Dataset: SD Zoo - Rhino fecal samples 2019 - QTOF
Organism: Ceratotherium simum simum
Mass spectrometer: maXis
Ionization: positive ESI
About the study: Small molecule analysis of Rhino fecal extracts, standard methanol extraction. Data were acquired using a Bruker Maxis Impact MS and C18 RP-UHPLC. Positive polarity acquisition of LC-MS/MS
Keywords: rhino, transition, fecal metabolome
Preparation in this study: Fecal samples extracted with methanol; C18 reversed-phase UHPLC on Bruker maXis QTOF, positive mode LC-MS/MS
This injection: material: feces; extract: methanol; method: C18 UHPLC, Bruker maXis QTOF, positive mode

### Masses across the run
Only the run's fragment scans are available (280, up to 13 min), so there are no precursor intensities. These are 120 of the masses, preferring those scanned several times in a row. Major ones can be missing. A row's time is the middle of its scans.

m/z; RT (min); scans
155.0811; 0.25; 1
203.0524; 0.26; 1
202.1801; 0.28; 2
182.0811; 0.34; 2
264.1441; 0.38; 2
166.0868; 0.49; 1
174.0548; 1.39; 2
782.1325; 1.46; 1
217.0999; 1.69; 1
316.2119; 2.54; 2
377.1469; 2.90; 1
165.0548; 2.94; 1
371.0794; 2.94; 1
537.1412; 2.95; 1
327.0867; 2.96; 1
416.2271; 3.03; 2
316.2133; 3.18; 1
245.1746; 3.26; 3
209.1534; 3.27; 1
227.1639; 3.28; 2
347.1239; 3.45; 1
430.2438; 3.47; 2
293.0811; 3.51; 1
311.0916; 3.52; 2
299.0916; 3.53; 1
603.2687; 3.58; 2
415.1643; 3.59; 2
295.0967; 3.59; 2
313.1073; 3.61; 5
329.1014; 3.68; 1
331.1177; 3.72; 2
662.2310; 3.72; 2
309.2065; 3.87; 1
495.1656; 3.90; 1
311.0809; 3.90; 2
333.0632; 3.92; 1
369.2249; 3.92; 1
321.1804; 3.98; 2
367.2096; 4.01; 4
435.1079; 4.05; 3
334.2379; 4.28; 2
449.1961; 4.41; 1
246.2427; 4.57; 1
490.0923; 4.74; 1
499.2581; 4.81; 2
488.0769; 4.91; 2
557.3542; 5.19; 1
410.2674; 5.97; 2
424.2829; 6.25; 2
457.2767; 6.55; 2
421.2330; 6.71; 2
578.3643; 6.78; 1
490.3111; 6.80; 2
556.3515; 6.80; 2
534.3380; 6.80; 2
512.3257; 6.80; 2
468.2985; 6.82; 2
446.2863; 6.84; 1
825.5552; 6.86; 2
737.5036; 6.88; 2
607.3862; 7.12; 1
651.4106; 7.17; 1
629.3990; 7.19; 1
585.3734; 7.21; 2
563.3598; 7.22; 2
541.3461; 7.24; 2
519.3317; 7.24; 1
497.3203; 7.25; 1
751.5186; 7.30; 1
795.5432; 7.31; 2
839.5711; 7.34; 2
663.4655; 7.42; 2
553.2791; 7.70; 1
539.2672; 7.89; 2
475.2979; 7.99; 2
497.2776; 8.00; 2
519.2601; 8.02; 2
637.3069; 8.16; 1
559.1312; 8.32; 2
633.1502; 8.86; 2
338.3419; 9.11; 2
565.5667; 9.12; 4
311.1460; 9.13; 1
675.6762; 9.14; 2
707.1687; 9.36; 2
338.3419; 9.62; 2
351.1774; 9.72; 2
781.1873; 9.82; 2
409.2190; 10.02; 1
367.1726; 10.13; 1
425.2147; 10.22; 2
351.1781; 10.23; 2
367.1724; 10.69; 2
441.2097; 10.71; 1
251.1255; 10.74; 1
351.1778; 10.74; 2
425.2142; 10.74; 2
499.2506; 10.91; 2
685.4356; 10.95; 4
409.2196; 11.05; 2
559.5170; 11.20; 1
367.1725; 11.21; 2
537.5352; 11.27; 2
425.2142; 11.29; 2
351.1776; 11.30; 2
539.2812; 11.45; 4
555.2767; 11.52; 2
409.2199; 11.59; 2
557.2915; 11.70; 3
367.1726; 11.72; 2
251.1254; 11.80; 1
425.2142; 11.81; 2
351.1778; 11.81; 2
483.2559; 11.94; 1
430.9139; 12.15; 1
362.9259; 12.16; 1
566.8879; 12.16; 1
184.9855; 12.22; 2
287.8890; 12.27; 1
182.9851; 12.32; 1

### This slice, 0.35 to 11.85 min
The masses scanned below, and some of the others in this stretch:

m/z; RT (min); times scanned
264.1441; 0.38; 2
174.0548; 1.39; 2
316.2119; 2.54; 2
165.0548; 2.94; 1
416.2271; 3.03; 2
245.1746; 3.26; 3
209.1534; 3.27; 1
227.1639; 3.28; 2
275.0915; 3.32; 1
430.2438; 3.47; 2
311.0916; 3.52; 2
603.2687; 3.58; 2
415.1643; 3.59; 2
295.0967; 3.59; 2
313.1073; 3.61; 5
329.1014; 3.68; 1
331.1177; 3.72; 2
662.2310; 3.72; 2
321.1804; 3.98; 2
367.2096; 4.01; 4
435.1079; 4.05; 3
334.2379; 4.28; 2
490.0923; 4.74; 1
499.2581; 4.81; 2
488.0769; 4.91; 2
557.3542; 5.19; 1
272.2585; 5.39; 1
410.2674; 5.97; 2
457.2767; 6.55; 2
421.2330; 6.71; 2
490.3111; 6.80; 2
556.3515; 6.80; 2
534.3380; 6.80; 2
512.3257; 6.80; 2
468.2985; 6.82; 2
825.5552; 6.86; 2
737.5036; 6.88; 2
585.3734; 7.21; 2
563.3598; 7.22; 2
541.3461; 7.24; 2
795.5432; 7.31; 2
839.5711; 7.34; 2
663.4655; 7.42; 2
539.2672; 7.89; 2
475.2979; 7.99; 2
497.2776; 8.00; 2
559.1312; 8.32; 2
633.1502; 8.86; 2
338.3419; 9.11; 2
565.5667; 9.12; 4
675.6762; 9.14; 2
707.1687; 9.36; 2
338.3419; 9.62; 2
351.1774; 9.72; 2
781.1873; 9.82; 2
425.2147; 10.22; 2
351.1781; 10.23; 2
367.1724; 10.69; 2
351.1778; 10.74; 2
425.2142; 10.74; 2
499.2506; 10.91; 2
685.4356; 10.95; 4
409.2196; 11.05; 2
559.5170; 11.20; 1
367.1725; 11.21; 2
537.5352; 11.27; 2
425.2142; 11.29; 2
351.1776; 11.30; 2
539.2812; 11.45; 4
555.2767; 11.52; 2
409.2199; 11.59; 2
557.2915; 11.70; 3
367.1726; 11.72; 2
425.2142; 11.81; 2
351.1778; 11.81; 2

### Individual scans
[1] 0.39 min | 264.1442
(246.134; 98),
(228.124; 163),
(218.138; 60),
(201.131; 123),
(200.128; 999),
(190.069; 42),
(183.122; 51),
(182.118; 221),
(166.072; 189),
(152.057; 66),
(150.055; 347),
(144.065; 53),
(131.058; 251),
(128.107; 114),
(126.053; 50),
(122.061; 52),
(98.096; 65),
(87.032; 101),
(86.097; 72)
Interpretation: C11H22NO6+; most likely C11H21NO6 as [M+H]+. No structure assigned.
Peak assignments:
86.097 = C5H12N+
98.096 = C6H12N+
128.107 = C7H14NO+
144.065 = C6H10NO3+
150.055 = C8H8NO2+
166.072 = C5H12NO5+ loss of C6H10O
182.118 = C10H16NO2+
200.128 = C10H18NO3+ loss of CH2O2 + H2O
218.138 = C10H20NO4+ loss of CH2O2
246.134 = C11H20NO5+ loss of H2O
Ranked candidates for C11H21NO6 [M+H]+:
CC(C)CC(NCC(=O)C(O)C(O)CO)C(=O)O (12%)
CC(C)CC(NCC1(O)OCC(O)C1O)C(=O)O (in silico) (11%)
not listed (77%)

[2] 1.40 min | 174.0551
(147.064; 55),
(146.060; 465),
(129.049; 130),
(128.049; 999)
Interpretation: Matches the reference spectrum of 2-quinolinecarboxylic acid. Formula C10H7NO2, ion [M+H]+, structure O=C(O)c1ccc2ccccc2n1. Belongs to Organoheterocyclic compounds / Quinolines and derivatives.
Peak assignments:
128.049 = C9H6N+ loss of CH2O2
146.060 = C9H8NO+ loss of CO

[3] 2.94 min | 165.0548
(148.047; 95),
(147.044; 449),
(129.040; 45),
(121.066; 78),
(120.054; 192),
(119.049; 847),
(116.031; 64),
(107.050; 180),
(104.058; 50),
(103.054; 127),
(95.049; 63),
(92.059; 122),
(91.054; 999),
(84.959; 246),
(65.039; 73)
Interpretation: Ion formula C9H9O3+; adduct and structure open. Likely class: Cinnamic acids and derivatives.
Peak assignments:
65.039 = C5H5+
91.054 = C7H7+ loss of C2H2O3
95.049 = C6H7O+ loss of C3H2O2
103.054 = C8H7+ loss of CH2O3
107.050 = C7H7O+ loss of C2H2O2
119.049 = C8H7O+ loss of CH2O2
121.066 = C8H9O+ loss of CO2
147.044 = C9H7O2+ loss of H2O

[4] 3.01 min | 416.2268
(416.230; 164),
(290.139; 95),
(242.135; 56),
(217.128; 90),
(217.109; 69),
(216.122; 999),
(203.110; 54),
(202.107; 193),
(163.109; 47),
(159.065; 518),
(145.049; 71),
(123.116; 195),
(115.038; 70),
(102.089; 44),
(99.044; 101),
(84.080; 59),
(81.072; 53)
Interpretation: C20H34NO8+; most likely C20H33NO8 as [M+H]+. No structure assigned.
Peak assignments:
99.044 = C5H7O2+
115.038 = C5H7O3+
123.116 = C9H15+
145.049 = C6H9O4+
159.065 = C7H11O4+
202.107 = C9H16NO4+
216.122 = C10H18NO4+
416.230 = C20H34NO8+ precursor

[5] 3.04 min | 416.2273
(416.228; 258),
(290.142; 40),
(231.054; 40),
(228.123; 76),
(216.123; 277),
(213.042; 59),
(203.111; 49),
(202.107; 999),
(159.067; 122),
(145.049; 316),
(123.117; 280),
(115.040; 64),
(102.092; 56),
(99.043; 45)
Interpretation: C20H34NO8+; most likely C20H33NO8 as [M+H]+. No structure assigned.
Peak assignments:
102.092 = C5H12NO+
123.117 = C9H15+
145.049 = C6H9O4+
202.107 = C9H16NO4+
216.123 = C10H18NO4+
228.123 = C11H18NO4+
416.228 = C20H34NO8+ precursor
Ranked candidates for C20H33NO8 [M+H]+:
COC(=O)CCC(=O)OC1CC(C)(C)N(CCOC(=O)CCC(=O)O)C(C)(C)C1 (in silico) (21%)
not listed (79%)

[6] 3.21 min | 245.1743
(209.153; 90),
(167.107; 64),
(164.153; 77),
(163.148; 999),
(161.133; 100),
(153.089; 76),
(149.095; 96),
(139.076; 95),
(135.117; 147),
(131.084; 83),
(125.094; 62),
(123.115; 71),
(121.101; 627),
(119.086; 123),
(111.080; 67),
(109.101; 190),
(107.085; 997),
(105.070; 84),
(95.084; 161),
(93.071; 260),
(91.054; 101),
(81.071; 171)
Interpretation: C13H25O4+; most likely C13H24O4 as [M+H]+. No structure assigned. Likely class: Prenol lipids.
Peak assignments:
81.071 = C6H9+
91.054 = C7H7+
105.070 = C8H9+
107.085 = C8H11+
109.101 = C8H13+
111.080 = C7H11O+
119.086 = C9H11+
121.101 = C9H13+
135.117 = C10H15+
161.133 = C12H17+
163.148 = C12H19+
167.107 = C10H15O2+
209.153 = C13H21O2+ loss of 2 H2O

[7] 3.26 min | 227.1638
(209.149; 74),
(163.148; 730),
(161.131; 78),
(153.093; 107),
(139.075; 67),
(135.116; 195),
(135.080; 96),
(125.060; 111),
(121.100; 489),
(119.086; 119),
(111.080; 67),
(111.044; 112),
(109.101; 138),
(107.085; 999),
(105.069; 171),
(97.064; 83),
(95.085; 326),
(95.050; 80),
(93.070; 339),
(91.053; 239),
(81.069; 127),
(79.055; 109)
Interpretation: Comes out with scan 6, and the two masses fit one molecule, C13H24O4, as [M+H]+ there and [M+H-H2O]+ here. That would make the ion C13H23O3+.
Peak assignments:
79.055 = C6H7+
81.069 = C6H9+
93.070 = C7H9+
95.050 = C6H7O+
95.085 = C7H11+
97.064 = C6H9O+
105.069 = C8H9+
107.085 = C8H11+
109.101 = C8H13+
111.044 = C6H7O2+
111.080 = C7H11O+
119.086 = C9H11+
121.100 = C9H13+
125.060 = C7H9O2+
135.116 = C10H15+ loss of C3H8O3
139.075 = C8H11O2+ loss of C5H12O
163.148 = C12H19+ loss of CH2O2 + H2O

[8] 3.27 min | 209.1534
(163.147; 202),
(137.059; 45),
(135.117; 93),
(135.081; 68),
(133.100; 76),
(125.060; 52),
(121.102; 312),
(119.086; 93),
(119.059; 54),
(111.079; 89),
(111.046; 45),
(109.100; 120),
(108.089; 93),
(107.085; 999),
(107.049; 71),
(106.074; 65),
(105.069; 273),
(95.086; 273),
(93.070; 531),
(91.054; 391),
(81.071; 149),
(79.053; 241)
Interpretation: Elutes with scan 6, and together they fit one molecule, C13H24O4, as [M+H]+ there and [M+H-2H2O]+ here. The ion is then C13H21O2+.
Peak assignments:
79.053 = C6H7+
91.054 = C7H7+
93.070 = C7H9+
95.086 = C7H11+
105.069 = C8H9+
107.049 = C7H7O+
107.085 = C8H11+
109.100 = C8H13+
119.086 = C9H11+ loss of C4H10O2
121.102 = C9H13+ loss of C4H8O2
125.060 = C7H9O2+ loss of C6H12
133.100 = C10H13+ loss of C3H8O2
135.081 = C9H11O+ loss of C4H10O
135.117 = C10H15+ loss of C3H6O2
137.059 = C8H9O2+ loss of C5H12
163.147 = C12H19+ loss of CH2O2

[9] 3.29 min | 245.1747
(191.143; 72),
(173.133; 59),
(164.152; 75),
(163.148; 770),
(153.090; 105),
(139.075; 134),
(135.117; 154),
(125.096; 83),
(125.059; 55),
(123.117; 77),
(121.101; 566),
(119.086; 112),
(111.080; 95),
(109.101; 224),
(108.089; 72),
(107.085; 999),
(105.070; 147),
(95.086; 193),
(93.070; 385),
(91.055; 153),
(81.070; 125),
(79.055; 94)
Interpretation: C13H25O4+; most likely C13H24O4 as [M+H]+. No structure assigned. Likely class: Prenol lipids.
Peak assignments:
79.055 = C6H7+
81.070 = C6H9+
91.055 = C7H7+
93.070 = C7H9+
95.086 = C7H11+
105.070 = C8H9+
107.085 = C8H11+
109.101 = C8H13+
111.080 = C7H11O+
119.086 = C9H11+
121.101 = C9H13+
123.117 = C9H15+
125.059 = C7H9O2+
125.096 = C8H13O+
135.117 = C10H15+
163.148 = C12H19+
191.143 = C13H19O+ loss of 3 H2O

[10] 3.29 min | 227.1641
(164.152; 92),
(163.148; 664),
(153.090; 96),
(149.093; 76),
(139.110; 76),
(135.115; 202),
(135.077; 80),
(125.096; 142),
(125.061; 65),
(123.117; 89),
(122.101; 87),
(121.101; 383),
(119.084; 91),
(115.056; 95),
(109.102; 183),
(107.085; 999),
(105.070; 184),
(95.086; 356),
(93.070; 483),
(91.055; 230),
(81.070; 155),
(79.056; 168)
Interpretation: Comes out with scan 6, and the two masses fit one molecule, C13H24O4, as [M+H]+ there and [M+H-H2O]+ here. So this ion is probably C13H23O3+.
Peak assignments:
81.070 = C6H9+
91.055 = C7H7+
93.070 = C7H9+
95.086 = C7H11+
105.070 = C8H9+
107.085 = C8H11+
109.102 = C8H13+
121.101 = C9H13+
123.117 = C9H15+
125.096 = C8H13O+
153.090 = C9H13O2+ loss of C4H10O
163.148 = C12H19+ loss of CH2O2 + H2O

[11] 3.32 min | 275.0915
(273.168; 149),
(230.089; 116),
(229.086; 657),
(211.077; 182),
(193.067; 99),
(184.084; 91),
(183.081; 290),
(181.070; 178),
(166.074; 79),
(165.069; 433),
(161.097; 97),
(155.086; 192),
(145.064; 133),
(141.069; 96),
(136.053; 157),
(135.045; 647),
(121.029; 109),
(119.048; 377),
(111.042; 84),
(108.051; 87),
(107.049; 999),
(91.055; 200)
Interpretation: C15H15O5+; most likely C15H14O5 as [M+H]+. No structure assigned. Likely class: Stilbenes.
Peak assignments:
107.049 = C7H7O+
121.029 = C7H5O2+
136.053 = C8H8O2+•
141.069 = C11H9+
155.086 = C12H11+
161.097 = C11H13O+
165.069 = C13H9+
183.081 = C13H11O+ loss of C2H4O4
229.086 = C14H13O3+ loss of CH2O2
Ranked candidates for C15H14O5 [M+H]+:
O=C(O)C(Cc1ccc(O)cc1)c1cc(O)cc(O)c1 (in silico) (6%)
3-(2,4-dihydroxyphenyl)-2-(4-hydroxyphenyl)propanoic acid, O=C(O)C(Cc1ccc(O)cc1O)c1ccc(O)cc1 (3%)
O=C(O)C(Cc1cccc(O)c1)c1cc(O)cc(O)c1 (in silico) (3%)
not listed (88%)

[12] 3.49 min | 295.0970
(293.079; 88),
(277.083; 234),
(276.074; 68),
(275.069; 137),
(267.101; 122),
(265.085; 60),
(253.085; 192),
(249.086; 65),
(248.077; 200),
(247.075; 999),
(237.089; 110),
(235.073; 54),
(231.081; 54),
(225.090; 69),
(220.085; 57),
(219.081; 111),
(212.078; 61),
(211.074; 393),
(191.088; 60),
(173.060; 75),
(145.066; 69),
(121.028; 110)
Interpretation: Ion formula C18H15O4+; adduct and structure open. This ion alone may not settle the call.
Peak assignments:
121.028 = C7H5O2+
145.066 = C10H9O+
173.060 = C11H9O2+
219.081 = C16H11O+ loss of C2H4O3
225.090 = C15H13O2+ loss of C3H2O2
231.081 = C17H11O+ loss of CH2O2 + H2O
247.075 = C17H11O2+ loss of CH4O2
253.085 = C16H13O3+ loss of C2H2O
265.085 = C17H13O3+ loss of CH2O
267.101 = C17H15O3+ loss of CO

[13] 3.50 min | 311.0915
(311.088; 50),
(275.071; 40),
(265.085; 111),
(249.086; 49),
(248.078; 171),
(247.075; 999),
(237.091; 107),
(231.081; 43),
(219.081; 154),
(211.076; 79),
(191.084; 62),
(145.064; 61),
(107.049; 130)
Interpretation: C18H15O5+; most likely C18H14O5 as [M+H]+. No structure assigned.
Peak assignments:
107.049 = C7H7O+
145.064 = C10H9O+
211.076 = C14H11O2+
219.081 = C16H11O+ loss of C2H4O4
231.081 = C17H11O+ loss of CH4O4
237.091 = C16H13O2+ loss of C2H2O3
247.075 = C17H11O2+ loss of CH2O2 + H2O
265.085 = C17H13O3+ loss of CH2O2
275.071 = C18H11O3+ loss of 2 H2O
311.088 = C18H15O5+ precursor

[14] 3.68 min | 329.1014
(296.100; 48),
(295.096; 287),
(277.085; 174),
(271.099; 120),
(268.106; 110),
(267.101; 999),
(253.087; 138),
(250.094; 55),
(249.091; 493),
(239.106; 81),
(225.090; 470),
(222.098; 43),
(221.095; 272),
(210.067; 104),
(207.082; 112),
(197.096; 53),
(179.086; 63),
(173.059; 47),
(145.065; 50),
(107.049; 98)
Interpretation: C18H17O6+; most likely C18H16O6 as [M+H]+. No structure assigned.
Peak assignments:
107.049 = C7H7O+
145.065 = C10H9O+
173.059 = C11H9O2+
179.086 = C14H11+
197.096 = C14H13O+
210.067 = C14H10O2+•
221.095 = C16H13O+
225.090 = C15H13O2+
239.106 = C16H15O2+ loss of C2H2O4
249.091 = C17H13O2+ loss of CH4O4
253.087 = C16H13O3+ loss of C2H4O3
267.101 = C17H15O3+ loss of CH2O3

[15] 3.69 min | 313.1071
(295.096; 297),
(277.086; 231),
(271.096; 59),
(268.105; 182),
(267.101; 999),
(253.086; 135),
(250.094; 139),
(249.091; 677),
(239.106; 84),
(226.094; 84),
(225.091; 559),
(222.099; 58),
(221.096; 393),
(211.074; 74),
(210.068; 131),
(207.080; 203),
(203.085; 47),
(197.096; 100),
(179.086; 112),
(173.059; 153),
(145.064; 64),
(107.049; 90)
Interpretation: Ion formula C18H17O5+; adduct and structure open.
Peak assignments:
107.049 = C7H7O+
145.064 = C10H9O+
173.059 = C11H9O2+
179.086 = C14H11+
197.096 = C14H13O+
203.085 = C16H11+
207.080 = C15H11O+
210.068 = C14H10O2+•
221.096 = C16H13O+ loss of C2H4O4
225.091 = C15H13O2+ loss of C3H4O3
239.106 = C16H15O2+ loss of C2H2O3
249.091 = C17H13O2+ loss of CH2O2 + H2O
253.086 = C16H13O3+ loss of C2H4O2
267.101 = C17H15O3+ loss of CH2O2
271.096 = C16H15O4+ loss of C2H2O
277.086 = C18H13O3+ loss of 2 H2O
295.096 = C18H15O4+ loss of H2O

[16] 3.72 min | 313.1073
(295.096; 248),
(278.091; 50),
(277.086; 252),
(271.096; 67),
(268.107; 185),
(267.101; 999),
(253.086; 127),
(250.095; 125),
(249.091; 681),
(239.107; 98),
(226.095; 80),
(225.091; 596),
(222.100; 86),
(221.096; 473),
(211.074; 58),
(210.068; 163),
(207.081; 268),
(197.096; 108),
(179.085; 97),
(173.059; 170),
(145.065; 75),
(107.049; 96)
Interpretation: Ion formula C18H17O5+; adduct and structure open.
Peak assignments:
107.049 = C7H7O+
145.065 = C10H9O+
173.059 = C11H9O2+
179.085 = C14H11+
197.096 = C14H13O+
207.081 = C15H11O+
210.068 = C14H10O2+•
221.096 = C16H13O+ loss of C2H4O4
225.091 = C15H13O2+ loss of C3H4O3
239.107 = C16H15O2+ loss of C2H2O3
249.091 = C17H13O2+ loss of CH2O2 + H2O
253.086 = C16H13O3+ loss of C2H4O2
267.101 = C17H15O3+ loss of CH2O2
271.096 = C16H15O4+ loss of C2H2O
277.086 = C18H13O3+ loss of 2 H2O
295.096 = C18H15O4+ loss of H2O

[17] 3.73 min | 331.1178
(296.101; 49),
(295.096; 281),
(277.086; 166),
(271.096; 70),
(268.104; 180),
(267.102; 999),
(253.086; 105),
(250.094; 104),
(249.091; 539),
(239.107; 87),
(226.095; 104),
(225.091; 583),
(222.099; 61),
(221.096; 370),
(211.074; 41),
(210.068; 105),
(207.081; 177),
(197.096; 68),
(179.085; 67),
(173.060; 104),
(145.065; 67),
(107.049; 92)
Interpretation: C18H19O6+; most likely C18H18O6 as [M+H]+. No structure assigned.
Peak assignments:
107.049 = C7H7O+
145.065 = C10H9O+
173.060 = C11H9O2+
179.085 = C14H11+
197.096 = C14H13O+
207.081 = C15H11O+
210.068 = C14H10O2+•
221.096 = C16H13O+
225.091 = C15H13O2+
239.107 = C16H15O2+ loss of C2H4O4
249.091 = C17H13O2+
253.086 = C16H13O3+ loss of C2H6O3
267.102 = C17H15O3+ loss of CH2O2 + H2O
271.096 = C16H15O4+ loss of C2H4O2
277.086 = C18H13O3+ loss of 3 H2O
295.096 = C18H15O4+ loss of 2 H2O

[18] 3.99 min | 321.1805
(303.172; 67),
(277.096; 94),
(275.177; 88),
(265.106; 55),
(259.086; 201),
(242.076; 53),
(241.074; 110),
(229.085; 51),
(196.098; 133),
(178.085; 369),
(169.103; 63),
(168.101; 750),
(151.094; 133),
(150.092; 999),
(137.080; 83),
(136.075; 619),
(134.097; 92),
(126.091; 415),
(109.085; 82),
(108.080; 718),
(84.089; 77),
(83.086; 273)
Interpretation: C17H25N2O4+; most likely C17H24N2O4 as [M+H]+. No structure assigned.
Peak assignments:
83.086 = C6H11+
108.080 = C7H10N+
126.091 = C7H12NO+
134.097 = C9H12N+
136.075 = C8H10NO+
150.092 = C9H12NO+
168.101 = C9H14NO2+
178.085 = C10H12NO2+
196.098 = C10H14NO3+
229.085 = C14H13O3+

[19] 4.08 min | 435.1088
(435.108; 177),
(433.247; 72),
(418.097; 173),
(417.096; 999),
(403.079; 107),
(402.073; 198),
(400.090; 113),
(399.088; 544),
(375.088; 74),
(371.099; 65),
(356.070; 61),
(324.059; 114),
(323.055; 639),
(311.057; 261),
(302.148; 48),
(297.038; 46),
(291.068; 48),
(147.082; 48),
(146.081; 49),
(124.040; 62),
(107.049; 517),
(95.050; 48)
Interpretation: Formula only (level 4): ion C18H12FN10O3+; adduct uncertain.
Peak assignments:
107.049 = C7H7O+
417.096 = C18H10FN10O2+ loss of H2O
435.108 = C18H12FN10O3+ precursor

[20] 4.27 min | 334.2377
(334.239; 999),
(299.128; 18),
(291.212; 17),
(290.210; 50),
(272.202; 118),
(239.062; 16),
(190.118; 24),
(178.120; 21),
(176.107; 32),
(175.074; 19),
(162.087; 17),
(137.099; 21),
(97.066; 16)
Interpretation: Ion formula C20H32NO3+; adduct and structure open.
Peak assignments:
97.066 = C6H9O+
176.107 = C11H14NO+
272.202 = C18H26NO+ loss of C2H6O2
290.210 = C18H28NO2+ loss of C2H4O
334.239 = C20H32NO3+ precursor

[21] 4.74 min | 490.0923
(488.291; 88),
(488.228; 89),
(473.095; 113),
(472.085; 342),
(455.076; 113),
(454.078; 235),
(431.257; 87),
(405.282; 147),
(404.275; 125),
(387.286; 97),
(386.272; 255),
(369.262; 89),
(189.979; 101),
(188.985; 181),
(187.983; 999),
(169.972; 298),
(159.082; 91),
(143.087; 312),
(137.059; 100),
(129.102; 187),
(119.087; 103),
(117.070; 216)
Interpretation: Precursor ion composition C19H17FN7O6S+; no structure assigned.
Peak assignments:
455.076 = C19H15N6O6S+ loss of H2FN
472.085 = C19H15FN7O5S+ loss of H2O

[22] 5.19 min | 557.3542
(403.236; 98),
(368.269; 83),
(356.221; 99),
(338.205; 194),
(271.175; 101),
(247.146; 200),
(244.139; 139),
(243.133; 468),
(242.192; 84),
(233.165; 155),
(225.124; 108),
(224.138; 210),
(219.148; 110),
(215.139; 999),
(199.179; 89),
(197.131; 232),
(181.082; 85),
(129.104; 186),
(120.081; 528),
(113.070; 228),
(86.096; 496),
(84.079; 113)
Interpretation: Fragments with one fitting formula: 120.081 C8H10N+, 86.096 C5H12N+. Often a marker: 120.081 (phenylalanine immonium), 86.096 (leucine or isoleucine immonium); isomers are possible.

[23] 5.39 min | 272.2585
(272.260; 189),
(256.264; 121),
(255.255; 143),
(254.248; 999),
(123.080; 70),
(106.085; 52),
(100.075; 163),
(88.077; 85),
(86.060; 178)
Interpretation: C16H34NO2+; most likely C16H33NO2 as [M+H]+. No structure assigned.
Peak assignments:
86.060 = C4H8NO+
100.075 = C5H10NO+
106.085 = C4H12NO2+
123.080 = C8H11O+
254.248 = C16H32NO+ loss of H2O
272.260 = C16H34NO2+ precursor
Ranked candidates for C16H33NO2 [M+H]+:
CCCCCCCCCCCCN1CCOC(O)C1 (in silico) (11%)
not listed (89%)

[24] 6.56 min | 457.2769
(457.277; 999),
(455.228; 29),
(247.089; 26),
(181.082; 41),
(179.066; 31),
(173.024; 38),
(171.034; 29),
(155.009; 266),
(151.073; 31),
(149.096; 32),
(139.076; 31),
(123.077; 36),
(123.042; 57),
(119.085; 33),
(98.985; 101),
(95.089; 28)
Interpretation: Tentatively Bis[2-(2-butoxyethoxy)ethyl] hexandioate, CCCCOCCOCCOC(=O)CCCCC(=O)OCCOCCOCCCC (C22H42O8, [M+Na]+). This ion alone may not settle the call.
Peak assignments:
119.085 = C9H11+
123.042 = C5H8NaO2+
123.077 = C6H12NaO+
139.076 = C8H11O2+
149.096 = C10H13O+
151.073 = C7H12NaO2+
457.277 = C22H42NaO8+ precursor

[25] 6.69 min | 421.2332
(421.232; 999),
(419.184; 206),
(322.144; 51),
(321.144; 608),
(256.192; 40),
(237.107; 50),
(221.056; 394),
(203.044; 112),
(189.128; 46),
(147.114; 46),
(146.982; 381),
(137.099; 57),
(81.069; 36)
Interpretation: C18H39NaO7P+; most likely C18H39O7P as [M+Na]+. No structure assigned. Likely class: Organic phosphoric acids and derivatives.
Peak assignments:
146.982 = C2H5NaO4P+
189.128 = C13H17O+
203.044 = C6H13NaO4P+
221.056 = C6H15NaO5P+
321.144 = C12H27NaO6P+
421.232 = C18H39NaO7P+ precursor
Ranked candidates for C18H39O7P [M+Na]+:
Tri(butoxyethyl)phosphate, CCCCOCCOP(=O)(OCCOCCCC)OCCOCCCC (17%)
not listed (83%)

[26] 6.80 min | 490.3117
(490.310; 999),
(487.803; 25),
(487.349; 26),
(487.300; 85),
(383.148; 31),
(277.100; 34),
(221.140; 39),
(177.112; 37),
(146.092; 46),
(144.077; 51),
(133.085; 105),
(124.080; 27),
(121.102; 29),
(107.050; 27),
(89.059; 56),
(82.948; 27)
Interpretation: Fragments with one fitting formula: 146.092 C5H12N3O2+, 107.050 C7H7O+.

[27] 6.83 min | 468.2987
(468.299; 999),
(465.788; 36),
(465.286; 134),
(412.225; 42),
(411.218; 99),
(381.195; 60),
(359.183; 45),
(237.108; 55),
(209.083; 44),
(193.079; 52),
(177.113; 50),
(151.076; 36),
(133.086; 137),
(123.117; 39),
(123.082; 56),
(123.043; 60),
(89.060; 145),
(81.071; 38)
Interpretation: Fragments with one fitting formula: 151.076 C9H11O2+, 133.086 C6H13O3+, 123.117 C9H15+, 89.060 C4H9O2+. Often a marker: 133.086 (polyethylene glycol unit), 89.060 (polyethylene glycol unit); isomers are possible.

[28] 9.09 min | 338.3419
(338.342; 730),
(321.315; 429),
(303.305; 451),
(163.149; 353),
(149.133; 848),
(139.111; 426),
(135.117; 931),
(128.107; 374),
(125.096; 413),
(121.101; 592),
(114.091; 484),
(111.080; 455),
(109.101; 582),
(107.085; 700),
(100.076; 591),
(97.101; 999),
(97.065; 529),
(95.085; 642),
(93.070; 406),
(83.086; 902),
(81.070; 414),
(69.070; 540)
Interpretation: Ion formula C22H44NO+; adduct and structure open. Likely class: Fatty Acyls.
Peak assignments:
69.070 = C5H9+
81.070 = C6H9+
83.086 = C6H11+
93.070 = C7H9+
95.085 = C7H11+
97.065 = C6H9O+
97.101 = C7H13+
100.076 = C5H10NO+
107.085 = C8H11+
109.101 = C8H13+
111.080 = C7H11O+
114.091 = C6H12NO+
121.101 = C9H13+
125.096 = C8H13O+
128.107 = C7H14NO+
135.117 = C10H15+
139.111 = C9H15O+
149.133 = C11H17+
163.149 = C12H19+
303.305 = C22H39+ loss of H2O + NH3
321.315 = C22H41O+ loss of NH3
338.342 = C22H44NO+ precursor

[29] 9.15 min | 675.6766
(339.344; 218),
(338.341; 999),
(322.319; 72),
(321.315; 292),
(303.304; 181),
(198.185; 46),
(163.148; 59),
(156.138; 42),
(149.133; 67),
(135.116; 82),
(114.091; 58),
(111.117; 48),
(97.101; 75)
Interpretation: Ion formula C44H87N2O2+; adduct and structure open. Likely class: Fatty Acyls.
Peak assignments:
97.101 = C7H13+
111.117 = C8H15+
114.091 = C6H12NO+
135.116 = C10H15+
149.133 = C11H17+
156.138 = C9H18NO+
163.148 = C12H19+
198.185 = C12H24NO+
303.304 = C22H39+
321.315 = C22H41O+
338.341 = C22H44NO+

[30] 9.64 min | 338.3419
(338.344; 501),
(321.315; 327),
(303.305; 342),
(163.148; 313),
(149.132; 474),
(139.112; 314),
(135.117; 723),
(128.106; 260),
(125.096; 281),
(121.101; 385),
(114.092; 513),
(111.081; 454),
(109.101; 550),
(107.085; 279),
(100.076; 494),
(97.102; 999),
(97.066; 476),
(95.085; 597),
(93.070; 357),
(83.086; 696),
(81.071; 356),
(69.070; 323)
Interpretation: Lipid FA 22:1 amide (C22H43NO, [M+H]+), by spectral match. Double-bond position and branching are not determined. Belongs to fatty acid amide.
Peak assignments:
69.070 = C5H9+
83.086 = C6H11+
93.070 = C7H9+
95.085 = C7H11+
97.102 = C7H13+
100.076 = C5H10NO+
107.085 = C8H11+
109.101 = C8H13+
111.081 = C7H11O+
114.092 = C6H12NO+
121.101 = C9H13+
125.096 = C8H13O+
128.106 = C7H14NO+
135.117 = C10H15+
139.112 = C9H15O+
149.132 = C11H17+
163.148 = C12H19+
303.305 = C22H39+ loss of H2O + NH3
321.315 = C22H41O+ loss of NH3
338.344 = C22H44NO+ precursor

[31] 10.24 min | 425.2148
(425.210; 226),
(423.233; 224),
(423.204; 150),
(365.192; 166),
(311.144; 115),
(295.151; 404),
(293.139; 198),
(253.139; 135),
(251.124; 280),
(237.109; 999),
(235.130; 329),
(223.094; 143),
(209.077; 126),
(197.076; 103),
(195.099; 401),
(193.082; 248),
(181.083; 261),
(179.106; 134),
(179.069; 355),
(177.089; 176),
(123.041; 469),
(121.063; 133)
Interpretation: C20H34NaO8+; most likely C20H34O8 as [M+Na]+. No structure assigned.
Peak assignments:
121.063 = C6H10NaO+
123.041 = C5H8NaO2+
177.089 = C9H14NaO2+
179.069 = C8H12NaO3+
179.106 = C11H15O2+
181.083 = C8H14NaO3+
195.099 = C9H16NaO3+
209.077 = C9H14NaO4+
223.094 = C10H16NaO4+
235.130 = C12H20NaO3+
237.109 = C11H18NaO4+
251.124 = C12H20NaO4+
295.151 = C14H24NaO5+
365.192 = C18H30NaO6+ loss of C2H4O2

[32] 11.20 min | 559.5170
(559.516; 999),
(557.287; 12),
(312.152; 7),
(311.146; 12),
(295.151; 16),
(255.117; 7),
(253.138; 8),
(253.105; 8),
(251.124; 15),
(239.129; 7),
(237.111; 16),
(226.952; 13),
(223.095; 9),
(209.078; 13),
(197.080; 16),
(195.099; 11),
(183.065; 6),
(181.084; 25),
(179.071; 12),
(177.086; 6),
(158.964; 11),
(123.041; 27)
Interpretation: Tentative composition C34H68N2NaO2+. This ion alone may not settle the call.

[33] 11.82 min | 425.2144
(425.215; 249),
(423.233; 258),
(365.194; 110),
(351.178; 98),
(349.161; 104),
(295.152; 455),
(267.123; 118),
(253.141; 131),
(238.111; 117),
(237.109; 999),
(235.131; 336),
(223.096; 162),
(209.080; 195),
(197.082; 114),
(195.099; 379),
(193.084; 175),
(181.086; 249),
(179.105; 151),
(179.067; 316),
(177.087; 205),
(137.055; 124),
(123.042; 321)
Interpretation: C20H34NaO8+; most likely C20H34O8 as [M+Na]+. No structure assigned.
Peak assignments:
123.042 = C5H8NaO2+
179.067 = C8H12NaO3+
179.105 = C9H16NaO2+
181.086 = C10H13O3+
193.084 = C9H14NaO3+
195.099 = C9H16NaO3+
209.080 = C11H13O4+
223.096 = C12H15O4+
235.131 = C12H20NaO3+
237.109 = C11H18NaO4+
253.141 = C12H22NaO4+
267.123 = C14H19O5+
349.161 = C17H26NaO6+ loss of C3H8O2
351.178 = C17H28NaO6+ loss of C3H6O2
365.194 = C18H30NaO6+ loss of C2H4O2
425.215 = C20H34NaO8+ precursor

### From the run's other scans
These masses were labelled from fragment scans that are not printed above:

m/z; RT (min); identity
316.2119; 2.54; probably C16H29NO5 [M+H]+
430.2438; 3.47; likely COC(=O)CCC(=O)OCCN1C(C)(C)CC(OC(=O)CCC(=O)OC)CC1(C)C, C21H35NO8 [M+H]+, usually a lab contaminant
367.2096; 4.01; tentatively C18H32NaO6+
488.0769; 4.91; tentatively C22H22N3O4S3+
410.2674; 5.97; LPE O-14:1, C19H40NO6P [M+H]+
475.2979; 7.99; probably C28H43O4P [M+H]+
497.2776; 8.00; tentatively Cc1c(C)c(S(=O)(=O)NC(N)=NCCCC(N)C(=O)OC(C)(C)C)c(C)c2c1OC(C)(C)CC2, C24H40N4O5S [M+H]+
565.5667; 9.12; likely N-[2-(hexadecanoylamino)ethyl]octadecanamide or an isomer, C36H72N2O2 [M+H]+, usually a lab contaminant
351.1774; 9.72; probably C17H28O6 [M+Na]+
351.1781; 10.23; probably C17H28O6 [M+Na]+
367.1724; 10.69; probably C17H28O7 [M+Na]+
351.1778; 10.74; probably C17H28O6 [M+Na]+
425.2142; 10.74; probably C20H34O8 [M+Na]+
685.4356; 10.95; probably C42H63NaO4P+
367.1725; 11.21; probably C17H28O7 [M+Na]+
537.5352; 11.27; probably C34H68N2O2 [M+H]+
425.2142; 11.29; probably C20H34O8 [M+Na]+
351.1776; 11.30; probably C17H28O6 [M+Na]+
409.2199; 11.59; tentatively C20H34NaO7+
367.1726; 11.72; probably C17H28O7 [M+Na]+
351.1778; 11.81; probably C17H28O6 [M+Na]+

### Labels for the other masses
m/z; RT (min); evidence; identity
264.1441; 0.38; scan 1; probably C11H21NO6 [M+H]+
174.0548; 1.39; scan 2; putatively 2-quinolinecarboxylic acid, C10H7NO2 [M+H]+
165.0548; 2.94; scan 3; C9H9O3+
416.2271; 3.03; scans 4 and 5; probably C20H33NO8 [M+H]+
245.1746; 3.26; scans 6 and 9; probably C13H24O4 [M+H]+
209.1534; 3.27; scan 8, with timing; probably [M+H-2H2O]+ of the molecule that gives 245.1746 (C13H24O4)
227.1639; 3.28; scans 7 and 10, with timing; probably [M+H-H2O]+ of the molecule that gives 245.1746 (C13H24O4)
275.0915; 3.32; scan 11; probably C15H14O5 [M+H]+
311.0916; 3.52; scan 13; probably C18H14O5 [M+H]+
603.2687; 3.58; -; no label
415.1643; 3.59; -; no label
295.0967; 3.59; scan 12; probably C18H15O4+
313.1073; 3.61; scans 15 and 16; C18H17O5+
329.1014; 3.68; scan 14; probably C18H16O6 [M+H]+
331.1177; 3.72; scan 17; probably C18H18O6 [M+H]+
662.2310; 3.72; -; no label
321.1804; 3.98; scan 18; probably C17H24N2O4 [M+H]+
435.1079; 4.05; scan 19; C18H12FN10O3+
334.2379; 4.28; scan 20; C20H32NO3+
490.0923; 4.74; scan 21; C19H17FN7O6S+
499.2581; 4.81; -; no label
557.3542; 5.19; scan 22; no label
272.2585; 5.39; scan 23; probably C16H33NO2 [M+H]+
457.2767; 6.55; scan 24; tentatively Bis[2-(2-butoxyethoxy)ethyl] hexandioate, C22H42O8 [M+Na]+, usually a lab contaminant
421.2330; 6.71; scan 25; probably C18H39O7P [M+Na]+
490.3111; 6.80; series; probably a PEG-type polymer or detergent, one of a series with steps of C2H4O
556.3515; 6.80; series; probably a PEG-type polymer or detergent, one of a series with steps of C2H4O
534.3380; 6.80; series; probably a PEG-type polymer or detergent, one of a series with steps of C2H4O
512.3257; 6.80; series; probably a PEG-type polymer or detergent, one of a series with steps of C2H4O
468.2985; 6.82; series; probably a PEG-type polymer or detergent, one of a series with steps of C2H4O
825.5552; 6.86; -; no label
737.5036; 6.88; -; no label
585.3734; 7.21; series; probably a PEG-type polymer or detergent, one of a series with steps of C2H4O
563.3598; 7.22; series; probably a PEG-type polymer or detergent, one of a series with steps of C2H4O
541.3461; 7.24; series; probably a PEG-type polymer or detergent, one of a series with steps of C2H4O
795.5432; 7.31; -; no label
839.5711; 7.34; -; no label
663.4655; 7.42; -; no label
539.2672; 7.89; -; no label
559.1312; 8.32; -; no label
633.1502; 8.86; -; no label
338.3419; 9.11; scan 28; C22H44NO+
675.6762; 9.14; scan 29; C44H87N2O2+
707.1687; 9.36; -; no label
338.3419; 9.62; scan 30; putatively FA 22:1 amide, C22H43NO [M+H]+, usually a lab contaminant
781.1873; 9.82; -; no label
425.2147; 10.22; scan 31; probably C20H34O8 [M+Na]+
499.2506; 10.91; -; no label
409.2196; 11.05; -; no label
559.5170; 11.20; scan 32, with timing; probably [M+Na]+ of the molecule that gives 537.5352 (C34H68N2O2)
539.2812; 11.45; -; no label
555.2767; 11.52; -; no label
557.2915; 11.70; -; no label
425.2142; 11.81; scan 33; probably C20H34O8 [M+Na]+

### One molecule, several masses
- At 3.26 min, 3 masses probably come from one molecule, C13H24O4: 245.1746 [M+H]+, 227.1639 [M+H-H2O]+ and 209.1534 [M+H-2H2O]+.
- At 11.27 min, 2 masses probably come from one molecule, C34H68N2O2: 537.5352 [M+H]+ and 559.5170 [M+Na]+.